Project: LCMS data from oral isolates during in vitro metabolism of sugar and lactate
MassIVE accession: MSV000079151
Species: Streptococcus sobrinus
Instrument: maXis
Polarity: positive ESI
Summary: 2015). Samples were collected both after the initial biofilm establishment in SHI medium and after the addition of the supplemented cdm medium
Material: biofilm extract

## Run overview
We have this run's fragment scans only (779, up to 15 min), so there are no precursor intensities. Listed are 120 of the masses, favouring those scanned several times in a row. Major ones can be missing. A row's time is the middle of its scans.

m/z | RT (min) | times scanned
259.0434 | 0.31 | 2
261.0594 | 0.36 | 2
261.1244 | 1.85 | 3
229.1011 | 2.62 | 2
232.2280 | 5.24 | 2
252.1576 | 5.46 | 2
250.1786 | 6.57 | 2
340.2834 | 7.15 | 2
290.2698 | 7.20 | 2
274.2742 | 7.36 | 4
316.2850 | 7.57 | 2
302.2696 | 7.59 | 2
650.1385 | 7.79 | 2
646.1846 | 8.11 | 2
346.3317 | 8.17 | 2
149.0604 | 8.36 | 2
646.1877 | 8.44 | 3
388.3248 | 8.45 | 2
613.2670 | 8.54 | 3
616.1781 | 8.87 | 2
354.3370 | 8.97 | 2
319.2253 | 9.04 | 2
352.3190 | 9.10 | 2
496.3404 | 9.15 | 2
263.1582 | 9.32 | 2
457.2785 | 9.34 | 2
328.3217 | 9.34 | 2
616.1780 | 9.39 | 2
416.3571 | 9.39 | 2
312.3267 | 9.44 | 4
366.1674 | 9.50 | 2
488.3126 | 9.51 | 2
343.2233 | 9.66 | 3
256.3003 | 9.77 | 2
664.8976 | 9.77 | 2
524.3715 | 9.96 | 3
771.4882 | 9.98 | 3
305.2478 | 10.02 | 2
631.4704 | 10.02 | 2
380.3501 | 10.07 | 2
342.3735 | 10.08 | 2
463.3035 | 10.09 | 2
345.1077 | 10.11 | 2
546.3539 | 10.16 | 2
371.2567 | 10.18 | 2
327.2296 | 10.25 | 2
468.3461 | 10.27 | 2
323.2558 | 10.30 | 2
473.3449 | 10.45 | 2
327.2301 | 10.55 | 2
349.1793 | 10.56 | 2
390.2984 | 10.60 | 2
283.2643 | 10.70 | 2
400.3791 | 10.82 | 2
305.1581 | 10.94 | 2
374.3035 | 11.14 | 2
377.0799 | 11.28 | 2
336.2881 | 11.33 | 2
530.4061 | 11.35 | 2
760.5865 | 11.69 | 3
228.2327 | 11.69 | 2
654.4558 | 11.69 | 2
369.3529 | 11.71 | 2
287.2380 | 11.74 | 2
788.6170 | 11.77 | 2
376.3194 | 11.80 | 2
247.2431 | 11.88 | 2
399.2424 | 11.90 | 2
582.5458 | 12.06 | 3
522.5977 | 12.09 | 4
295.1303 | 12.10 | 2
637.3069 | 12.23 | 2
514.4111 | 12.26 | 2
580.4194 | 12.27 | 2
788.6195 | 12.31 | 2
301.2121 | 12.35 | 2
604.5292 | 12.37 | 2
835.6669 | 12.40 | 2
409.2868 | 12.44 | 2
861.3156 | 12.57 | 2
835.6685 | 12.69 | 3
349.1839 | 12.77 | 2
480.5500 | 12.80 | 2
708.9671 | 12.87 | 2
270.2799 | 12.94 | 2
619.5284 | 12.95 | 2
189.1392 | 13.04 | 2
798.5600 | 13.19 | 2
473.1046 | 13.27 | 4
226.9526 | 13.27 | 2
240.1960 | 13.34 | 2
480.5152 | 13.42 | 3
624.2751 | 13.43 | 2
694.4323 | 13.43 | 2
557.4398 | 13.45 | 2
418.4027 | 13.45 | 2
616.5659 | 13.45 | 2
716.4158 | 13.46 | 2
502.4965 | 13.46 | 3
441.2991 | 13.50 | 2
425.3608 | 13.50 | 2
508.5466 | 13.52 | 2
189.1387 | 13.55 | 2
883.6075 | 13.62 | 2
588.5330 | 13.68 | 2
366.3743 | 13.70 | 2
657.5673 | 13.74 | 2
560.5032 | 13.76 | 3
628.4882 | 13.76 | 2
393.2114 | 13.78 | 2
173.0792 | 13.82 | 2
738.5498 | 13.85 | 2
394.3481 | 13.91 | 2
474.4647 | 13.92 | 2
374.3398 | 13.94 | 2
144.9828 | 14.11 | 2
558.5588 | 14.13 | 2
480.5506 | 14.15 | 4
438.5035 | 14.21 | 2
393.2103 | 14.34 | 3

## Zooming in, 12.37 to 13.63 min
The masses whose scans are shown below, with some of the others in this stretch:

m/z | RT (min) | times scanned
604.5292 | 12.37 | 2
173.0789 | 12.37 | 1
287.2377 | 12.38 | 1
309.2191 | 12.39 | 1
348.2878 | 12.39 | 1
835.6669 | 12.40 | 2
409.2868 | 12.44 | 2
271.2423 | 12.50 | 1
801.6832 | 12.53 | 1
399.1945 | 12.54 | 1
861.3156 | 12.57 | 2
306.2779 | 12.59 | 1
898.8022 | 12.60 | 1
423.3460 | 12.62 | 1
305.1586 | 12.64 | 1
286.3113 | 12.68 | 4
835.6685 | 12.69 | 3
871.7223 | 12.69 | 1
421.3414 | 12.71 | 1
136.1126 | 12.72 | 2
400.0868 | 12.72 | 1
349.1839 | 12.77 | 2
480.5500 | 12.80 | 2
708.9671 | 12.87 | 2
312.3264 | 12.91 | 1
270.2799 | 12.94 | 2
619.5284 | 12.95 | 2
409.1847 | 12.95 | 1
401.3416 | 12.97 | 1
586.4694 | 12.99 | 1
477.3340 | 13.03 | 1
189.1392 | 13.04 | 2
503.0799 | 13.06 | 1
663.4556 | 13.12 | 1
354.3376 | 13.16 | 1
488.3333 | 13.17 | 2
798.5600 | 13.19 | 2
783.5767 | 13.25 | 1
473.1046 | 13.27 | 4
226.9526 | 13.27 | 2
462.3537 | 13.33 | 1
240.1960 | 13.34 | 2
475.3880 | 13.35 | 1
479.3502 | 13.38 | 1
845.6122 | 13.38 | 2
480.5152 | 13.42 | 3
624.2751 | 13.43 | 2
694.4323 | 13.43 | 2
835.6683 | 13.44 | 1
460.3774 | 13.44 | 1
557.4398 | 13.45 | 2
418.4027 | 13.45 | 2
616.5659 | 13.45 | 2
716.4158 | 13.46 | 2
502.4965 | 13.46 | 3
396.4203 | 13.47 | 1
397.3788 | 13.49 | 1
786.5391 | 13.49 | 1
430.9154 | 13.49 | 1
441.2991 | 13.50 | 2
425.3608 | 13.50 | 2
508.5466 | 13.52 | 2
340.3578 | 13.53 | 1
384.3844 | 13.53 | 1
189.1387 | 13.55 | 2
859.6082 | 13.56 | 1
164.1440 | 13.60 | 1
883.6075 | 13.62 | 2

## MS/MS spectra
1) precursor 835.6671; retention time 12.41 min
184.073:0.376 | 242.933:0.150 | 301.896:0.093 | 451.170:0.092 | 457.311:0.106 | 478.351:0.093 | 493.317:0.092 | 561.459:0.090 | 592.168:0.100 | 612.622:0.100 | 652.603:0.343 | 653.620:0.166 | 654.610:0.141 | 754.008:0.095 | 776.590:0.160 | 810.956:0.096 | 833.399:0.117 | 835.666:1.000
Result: Ion formula probably C49H92N2O6P+. A better scan would help confirm this.

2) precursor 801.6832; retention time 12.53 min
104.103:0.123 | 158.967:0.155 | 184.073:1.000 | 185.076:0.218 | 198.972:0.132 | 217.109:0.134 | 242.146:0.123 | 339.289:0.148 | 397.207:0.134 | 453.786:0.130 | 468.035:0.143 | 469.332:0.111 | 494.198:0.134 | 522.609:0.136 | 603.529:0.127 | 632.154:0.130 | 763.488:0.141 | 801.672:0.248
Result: Level 3: SM 41:1;O2 | C46H93N2O6P | [M+H]+. Sum composition; the individual chains are not resolved.
Annotated peaks: m/z 184.073 C5H15NO4P+

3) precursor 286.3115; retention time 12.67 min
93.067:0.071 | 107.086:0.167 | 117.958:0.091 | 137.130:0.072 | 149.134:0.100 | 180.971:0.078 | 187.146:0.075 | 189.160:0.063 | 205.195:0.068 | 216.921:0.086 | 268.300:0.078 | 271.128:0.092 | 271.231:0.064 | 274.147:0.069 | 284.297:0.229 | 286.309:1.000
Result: Ion formula probably C18H40NO+.

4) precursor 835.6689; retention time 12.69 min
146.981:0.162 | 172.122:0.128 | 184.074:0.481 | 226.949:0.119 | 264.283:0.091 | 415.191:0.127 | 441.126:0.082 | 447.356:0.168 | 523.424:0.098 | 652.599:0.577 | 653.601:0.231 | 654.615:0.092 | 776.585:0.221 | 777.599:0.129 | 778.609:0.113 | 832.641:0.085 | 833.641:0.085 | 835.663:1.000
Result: Ion formula probably C47H93N2NaO6P+. Confidence 0.57.
Annotated peaks: m/z 776.585 C44H84NNaO6P+ (C3H9N lost); m/z 778.609 C44H86NNaO6P+ (C3H7N lost); m/z 835.663 C47H93N2NaO6P+ (precursor)

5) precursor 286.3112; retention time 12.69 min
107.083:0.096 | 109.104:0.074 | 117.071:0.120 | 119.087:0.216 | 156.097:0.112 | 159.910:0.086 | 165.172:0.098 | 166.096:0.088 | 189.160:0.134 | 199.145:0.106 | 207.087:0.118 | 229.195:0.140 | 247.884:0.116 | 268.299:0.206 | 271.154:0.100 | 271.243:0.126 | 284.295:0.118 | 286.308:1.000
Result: Ion formula probably C18H40NO+.

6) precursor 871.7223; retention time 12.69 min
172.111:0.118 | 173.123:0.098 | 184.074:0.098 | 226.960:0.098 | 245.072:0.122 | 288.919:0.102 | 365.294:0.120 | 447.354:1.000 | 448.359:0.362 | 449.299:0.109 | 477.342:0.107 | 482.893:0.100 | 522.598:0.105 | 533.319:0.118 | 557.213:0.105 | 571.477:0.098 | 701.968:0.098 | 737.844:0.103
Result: Ion formula probably C50H96N4NaO6+. Another ion of the same compound would help confirm this. Confidence 0.69.
Annotated peaks: m/z 522.598 C36H76N+

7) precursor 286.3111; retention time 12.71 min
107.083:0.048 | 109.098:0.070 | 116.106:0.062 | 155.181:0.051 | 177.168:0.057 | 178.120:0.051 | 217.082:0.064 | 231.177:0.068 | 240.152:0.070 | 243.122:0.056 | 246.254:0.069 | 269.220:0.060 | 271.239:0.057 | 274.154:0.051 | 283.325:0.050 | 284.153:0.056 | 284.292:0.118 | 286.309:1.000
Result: Ion formula probably C18H40NO+. A better scan would help confirm this.

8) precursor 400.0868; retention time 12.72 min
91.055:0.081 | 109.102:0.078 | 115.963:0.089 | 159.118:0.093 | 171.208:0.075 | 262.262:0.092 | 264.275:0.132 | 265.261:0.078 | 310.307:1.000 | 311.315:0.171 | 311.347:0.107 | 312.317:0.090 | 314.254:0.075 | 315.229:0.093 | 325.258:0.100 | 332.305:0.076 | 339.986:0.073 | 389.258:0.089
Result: Low-mass fragments fit 171.208 C12H27+, 109.102 C8H13+. Formula: undetermined. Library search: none.

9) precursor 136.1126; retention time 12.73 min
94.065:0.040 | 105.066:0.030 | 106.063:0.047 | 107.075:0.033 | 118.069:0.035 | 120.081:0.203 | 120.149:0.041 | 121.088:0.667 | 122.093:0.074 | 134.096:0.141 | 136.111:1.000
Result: Composition C9H14N+; not identified further. Confidence 1.00. Class: Pyridines and derivatives.
Annotated peaks: m/z 94.065 C6H8N+ (C3H6 lost); m/z 106.063 C7H8N+ (C2H6 lost); m/z 120.081 C8H10N+ (CH4 lost); m/z 136.111 C9H14N+ (precursor)

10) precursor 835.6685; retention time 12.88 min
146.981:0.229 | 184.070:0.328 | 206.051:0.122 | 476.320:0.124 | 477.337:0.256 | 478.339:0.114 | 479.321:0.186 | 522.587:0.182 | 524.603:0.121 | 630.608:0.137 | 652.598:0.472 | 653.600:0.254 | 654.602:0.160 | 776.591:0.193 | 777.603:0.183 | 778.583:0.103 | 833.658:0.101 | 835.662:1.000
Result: Ion formula probably C47H93N2NaO6P+. Confidence 0.57.
Annotated peaks: m/z 776.591 C44H84NNaO6P+ (C3H9N lost); m/z 835.662 C47H93N2NaO6P+ (precursor)

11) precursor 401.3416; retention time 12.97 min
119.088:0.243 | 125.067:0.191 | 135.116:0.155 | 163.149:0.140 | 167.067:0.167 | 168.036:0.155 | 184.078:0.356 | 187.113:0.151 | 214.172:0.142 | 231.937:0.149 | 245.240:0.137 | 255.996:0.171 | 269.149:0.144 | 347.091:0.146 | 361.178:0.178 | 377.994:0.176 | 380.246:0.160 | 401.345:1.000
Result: Ion formula probably C27H45O2+. Some main peaks are unassigned, so the spectrum may be mixed.

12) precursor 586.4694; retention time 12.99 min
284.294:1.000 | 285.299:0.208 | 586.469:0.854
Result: Tentative formulas, best first: C33H64NO7+, score 0.87. Top candidate: [M+H]+ of C33H63NO7. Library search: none.

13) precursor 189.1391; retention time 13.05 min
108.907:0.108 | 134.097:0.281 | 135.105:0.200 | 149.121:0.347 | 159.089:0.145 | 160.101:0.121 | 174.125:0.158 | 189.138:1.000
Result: Ion C12H17N2+, likely [M+H]+ of C12H16N2; structure open. Confidence 0.82.
Annotated peaks: m/z 134.097 C9H12N+ (C3H5N lost); m/z 189.138 C12H17N2+ (precursor)

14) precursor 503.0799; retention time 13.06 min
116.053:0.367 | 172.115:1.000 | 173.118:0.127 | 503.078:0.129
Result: Tentative formulas, best first: C19H23N2O10S2+, score 0.11. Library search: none.

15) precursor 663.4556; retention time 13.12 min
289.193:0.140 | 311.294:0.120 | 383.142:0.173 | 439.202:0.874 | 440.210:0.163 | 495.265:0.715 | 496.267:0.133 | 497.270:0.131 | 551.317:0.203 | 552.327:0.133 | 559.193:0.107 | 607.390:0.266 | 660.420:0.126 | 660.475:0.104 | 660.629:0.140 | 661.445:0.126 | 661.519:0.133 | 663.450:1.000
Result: Composition C42H64O4P+; not identified further. Confidence 0.96.
Candidates for C42H63O4P [M+H]+, with the chance of each: Tris(2,4-di-tert-butylphenyl)phosphate, CC(C)(C)c1ccc(OP(=O)(Oc2ccc(C(C)(C)C)cc2C(C)(C)C)Oc2ccc(C(C)(C)C)cc2C(C)(C)C)c(C(C)(C)C)c1, p=0.14; something else, p=0.86
Annotated peaks: m/z 383.142 C22H24O4P+; m/z 439.202 C26H32O4P+; m/z 495.265 C30H40O4P+; m/z 607.390 C38H56O4P+ (C4H8 lost); m/z 663.450 C42H64O4P+ (precursor)

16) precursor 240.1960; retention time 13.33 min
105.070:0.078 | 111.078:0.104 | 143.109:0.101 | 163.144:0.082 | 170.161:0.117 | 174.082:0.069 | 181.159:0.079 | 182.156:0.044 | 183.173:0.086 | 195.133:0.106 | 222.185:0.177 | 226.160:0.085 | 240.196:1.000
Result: Ion formula probably C14H26NO2+. A better scan would help confirm this.

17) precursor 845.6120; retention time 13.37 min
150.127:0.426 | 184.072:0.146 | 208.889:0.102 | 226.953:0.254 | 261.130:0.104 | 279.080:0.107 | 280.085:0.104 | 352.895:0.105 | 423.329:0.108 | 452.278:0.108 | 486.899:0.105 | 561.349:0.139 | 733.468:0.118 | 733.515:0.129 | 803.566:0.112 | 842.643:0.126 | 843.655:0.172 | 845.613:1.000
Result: Precursor loses C3H6 to 803.566. Formula: undetermined. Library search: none.

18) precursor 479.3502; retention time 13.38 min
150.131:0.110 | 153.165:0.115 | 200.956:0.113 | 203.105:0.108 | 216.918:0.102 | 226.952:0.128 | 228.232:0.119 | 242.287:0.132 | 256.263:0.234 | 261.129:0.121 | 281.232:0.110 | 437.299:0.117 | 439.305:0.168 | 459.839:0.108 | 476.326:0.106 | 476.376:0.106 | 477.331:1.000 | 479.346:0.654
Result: Precursor loses C3H6 to 437.299. Low-mass fragments fit 153.165 C11H21+. Formula: undetermined. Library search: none.

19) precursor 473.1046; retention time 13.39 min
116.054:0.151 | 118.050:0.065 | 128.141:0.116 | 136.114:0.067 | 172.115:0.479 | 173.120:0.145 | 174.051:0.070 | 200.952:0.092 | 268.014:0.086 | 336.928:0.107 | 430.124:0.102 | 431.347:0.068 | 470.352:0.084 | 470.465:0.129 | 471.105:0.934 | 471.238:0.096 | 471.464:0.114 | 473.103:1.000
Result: Low-mass fragments fit 136.114 C9H14N+, 128.141 C8H18N+. Formula: undetermined. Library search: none.

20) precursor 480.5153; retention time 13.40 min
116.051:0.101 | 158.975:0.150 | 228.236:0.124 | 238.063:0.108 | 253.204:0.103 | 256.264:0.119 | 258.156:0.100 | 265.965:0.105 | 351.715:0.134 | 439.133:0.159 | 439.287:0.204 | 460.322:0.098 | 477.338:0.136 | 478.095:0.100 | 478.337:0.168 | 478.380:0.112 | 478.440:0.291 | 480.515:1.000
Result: Ion formula probably C32H66NO+. A better scan would help confirm this.

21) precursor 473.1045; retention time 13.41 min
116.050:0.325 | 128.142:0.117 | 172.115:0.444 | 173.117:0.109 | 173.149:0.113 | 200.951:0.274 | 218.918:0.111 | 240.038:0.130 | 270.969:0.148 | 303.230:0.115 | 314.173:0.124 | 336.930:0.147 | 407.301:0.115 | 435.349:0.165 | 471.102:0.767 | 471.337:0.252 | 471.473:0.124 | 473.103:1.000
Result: Low-mass fragments fit 128.142 C8H18N+. Formula: undetermined. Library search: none.

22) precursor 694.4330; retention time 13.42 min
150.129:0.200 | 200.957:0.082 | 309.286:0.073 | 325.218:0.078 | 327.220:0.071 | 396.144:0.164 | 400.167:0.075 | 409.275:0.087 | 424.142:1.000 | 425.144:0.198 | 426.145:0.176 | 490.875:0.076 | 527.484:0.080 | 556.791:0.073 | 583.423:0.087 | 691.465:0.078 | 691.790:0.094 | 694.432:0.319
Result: Low-mass fragments fit 150.129 C10H16N+. Formula: undetermined. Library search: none.

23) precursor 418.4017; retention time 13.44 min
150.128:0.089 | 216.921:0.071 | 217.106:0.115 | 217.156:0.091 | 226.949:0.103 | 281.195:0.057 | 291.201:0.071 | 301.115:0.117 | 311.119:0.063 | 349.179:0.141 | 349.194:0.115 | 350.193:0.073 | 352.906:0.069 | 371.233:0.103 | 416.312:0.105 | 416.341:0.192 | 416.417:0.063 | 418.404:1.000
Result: Ion formula probably C26H53NNaO+. Another ion of the same compound would help confirm this.

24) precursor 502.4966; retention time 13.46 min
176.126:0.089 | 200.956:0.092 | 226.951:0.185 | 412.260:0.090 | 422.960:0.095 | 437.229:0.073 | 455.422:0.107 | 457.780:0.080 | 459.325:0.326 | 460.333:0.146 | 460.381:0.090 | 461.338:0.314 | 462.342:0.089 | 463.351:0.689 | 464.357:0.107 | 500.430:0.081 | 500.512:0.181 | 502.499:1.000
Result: Ion formula probably C32H65NNaO+. Another ion of the same compound would help confirm this. Some main peaks are unassigned, so the spectrum may be mixed.

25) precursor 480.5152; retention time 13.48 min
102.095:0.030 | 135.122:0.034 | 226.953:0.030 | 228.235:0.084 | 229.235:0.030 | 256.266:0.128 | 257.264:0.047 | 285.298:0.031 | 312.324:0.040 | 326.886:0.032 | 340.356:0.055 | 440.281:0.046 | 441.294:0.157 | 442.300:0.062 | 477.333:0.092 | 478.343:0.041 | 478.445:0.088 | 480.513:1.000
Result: Ion formula probably C32H66NO+. A better scan would help confirm this.

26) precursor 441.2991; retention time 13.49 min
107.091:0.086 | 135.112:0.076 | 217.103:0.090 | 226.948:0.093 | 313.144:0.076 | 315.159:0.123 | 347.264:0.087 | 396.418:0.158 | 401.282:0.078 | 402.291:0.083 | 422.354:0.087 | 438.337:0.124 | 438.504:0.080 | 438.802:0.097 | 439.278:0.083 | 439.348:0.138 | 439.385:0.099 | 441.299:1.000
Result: Ion formula probably C26H42NaO4+. Another ion of the same compound would help confirm this.

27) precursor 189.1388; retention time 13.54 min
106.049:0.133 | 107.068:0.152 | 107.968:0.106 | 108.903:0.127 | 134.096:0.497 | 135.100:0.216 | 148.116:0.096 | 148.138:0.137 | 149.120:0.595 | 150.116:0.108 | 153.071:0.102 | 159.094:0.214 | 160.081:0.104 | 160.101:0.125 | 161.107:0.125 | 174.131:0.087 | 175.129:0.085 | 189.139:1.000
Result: Composition C12H17N2+; not identified further. A better scan would help confirm this.

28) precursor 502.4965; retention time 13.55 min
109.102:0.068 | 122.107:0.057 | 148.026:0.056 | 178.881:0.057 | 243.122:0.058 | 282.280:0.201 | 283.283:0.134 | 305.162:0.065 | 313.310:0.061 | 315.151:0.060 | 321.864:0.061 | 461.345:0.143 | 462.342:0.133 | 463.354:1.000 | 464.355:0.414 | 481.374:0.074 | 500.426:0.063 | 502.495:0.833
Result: Ion formula probably C32H65NNaO+. Another ion of the same compound would help confirm this. Some main peaks are unassigned, so the spectrum may be mixed.

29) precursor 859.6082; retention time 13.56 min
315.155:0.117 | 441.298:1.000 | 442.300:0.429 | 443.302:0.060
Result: Composition C52H84NaO8+; not identified further. Confidence 0.98. Class: Benzene and substituted derivatives.

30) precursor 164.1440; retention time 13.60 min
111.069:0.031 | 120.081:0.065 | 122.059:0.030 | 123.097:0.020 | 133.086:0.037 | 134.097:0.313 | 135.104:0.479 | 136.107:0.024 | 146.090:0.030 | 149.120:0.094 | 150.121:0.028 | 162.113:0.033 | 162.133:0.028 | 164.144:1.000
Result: Ion C11H18N+, likely [M+H]+ of C11H17N; structure open. Confidence 0.97. Class: Pyridines and derivatives.
Annotated peaks: m/z 120.081 C8H10N+ (C3H8 lost); m/z 134.097 C9H12N+ (C2H6 lost); m/z 164.144 C11H18N+ (precursor)

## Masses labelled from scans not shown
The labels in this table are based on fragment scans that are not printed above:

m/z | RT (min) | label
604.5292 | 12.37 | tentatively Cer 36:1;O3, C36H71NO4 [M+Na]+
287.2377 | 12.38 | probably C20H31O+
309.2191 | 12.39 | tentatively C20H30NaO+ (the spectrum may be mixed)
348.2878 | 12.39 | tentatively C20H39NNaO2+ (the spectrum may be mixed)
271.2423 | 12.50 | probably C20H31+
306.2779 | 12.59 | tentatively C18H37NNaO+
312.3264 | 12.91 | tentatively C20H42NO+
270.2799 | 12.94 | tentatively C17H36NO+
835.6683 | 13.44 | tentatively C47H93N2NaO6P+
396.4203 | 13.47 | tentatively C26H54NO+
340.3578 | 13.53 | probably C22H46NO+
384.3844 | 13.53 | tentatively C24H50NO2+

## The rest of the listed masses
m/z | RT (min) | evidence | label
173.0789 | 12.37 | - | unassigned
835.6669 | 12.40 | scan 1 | tentatively C49H92N2O6P+
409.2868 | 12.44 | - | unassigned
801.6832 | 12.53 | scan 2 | SM 41:1;O2, C46H93N2O6P [M+H]+
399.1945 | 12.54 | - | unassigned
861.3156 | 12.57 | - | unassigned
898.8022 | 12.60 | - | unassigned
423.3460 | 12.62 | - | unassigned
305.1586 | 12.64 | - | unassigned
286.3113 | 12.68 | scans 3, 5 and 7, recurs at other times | tentatively C18H40NO+ (perhaps background, or a peak's tail)
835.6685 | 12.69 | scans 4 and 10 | tentatively C47H93N2NaO6P+
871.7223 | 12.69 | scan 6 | tentatively C50H96N4NaO6+
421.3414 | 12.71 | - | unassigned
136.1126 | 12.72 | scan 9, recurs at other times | C9H14N+ (perhaps background, or a peak's tail)
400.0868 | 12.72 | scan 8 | unassigned
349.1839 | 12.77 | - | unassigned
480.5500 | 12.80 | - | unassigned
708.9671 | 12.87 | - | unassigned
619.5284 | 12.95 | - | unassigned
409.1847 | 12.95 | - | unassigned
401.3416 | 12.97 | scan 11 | tentatively C27H45O2+ (the spectrum may be mixed)
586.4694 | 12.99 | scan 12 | unassigned
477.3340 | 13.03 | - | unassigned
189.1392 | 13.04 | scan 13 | probably C12H16N2 [M+H]+
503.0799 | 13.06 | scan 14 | unassigned
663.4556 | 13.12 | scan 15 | C42H64O4P+
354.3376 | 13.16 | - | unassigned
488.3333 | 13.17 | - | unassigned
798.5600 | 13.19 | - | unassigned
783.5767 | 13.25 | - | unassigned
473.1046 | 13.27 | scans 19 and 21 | unassigned
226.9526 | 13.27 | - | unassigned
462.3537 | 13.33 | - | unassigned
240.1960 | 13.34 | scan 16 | tentatively C14H26NO2+
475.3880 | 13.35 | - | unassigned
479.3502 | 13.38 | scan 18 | unassigned
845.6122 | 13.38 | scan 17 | unassigned
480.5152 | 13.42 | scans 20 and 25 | tentatively C32H66NO+
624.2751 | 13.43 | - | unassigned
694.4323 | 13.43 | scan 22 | unassigned
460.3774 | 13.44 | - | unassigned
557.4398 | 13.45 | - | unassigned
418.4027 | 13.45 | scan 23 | tentatively C26H53NNaO+
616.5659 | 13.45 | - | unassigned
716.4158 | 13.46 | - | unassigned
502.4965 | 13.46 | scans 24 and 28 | tentatively C32H65NNaO+ (the spectrum may be mixed)
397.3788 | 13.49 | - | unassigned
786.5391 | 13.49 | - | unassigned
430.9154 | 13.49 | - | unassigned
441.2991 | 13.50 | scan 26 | tentatively C26H42NaO4+
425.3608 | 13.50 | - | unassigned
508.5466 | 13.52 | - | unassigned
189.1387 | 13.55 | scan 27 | probably C12H17N2+
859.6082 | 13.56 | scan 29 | C52H84NaO8+
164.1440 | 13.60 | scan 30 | probably C11H17N [M+H]+
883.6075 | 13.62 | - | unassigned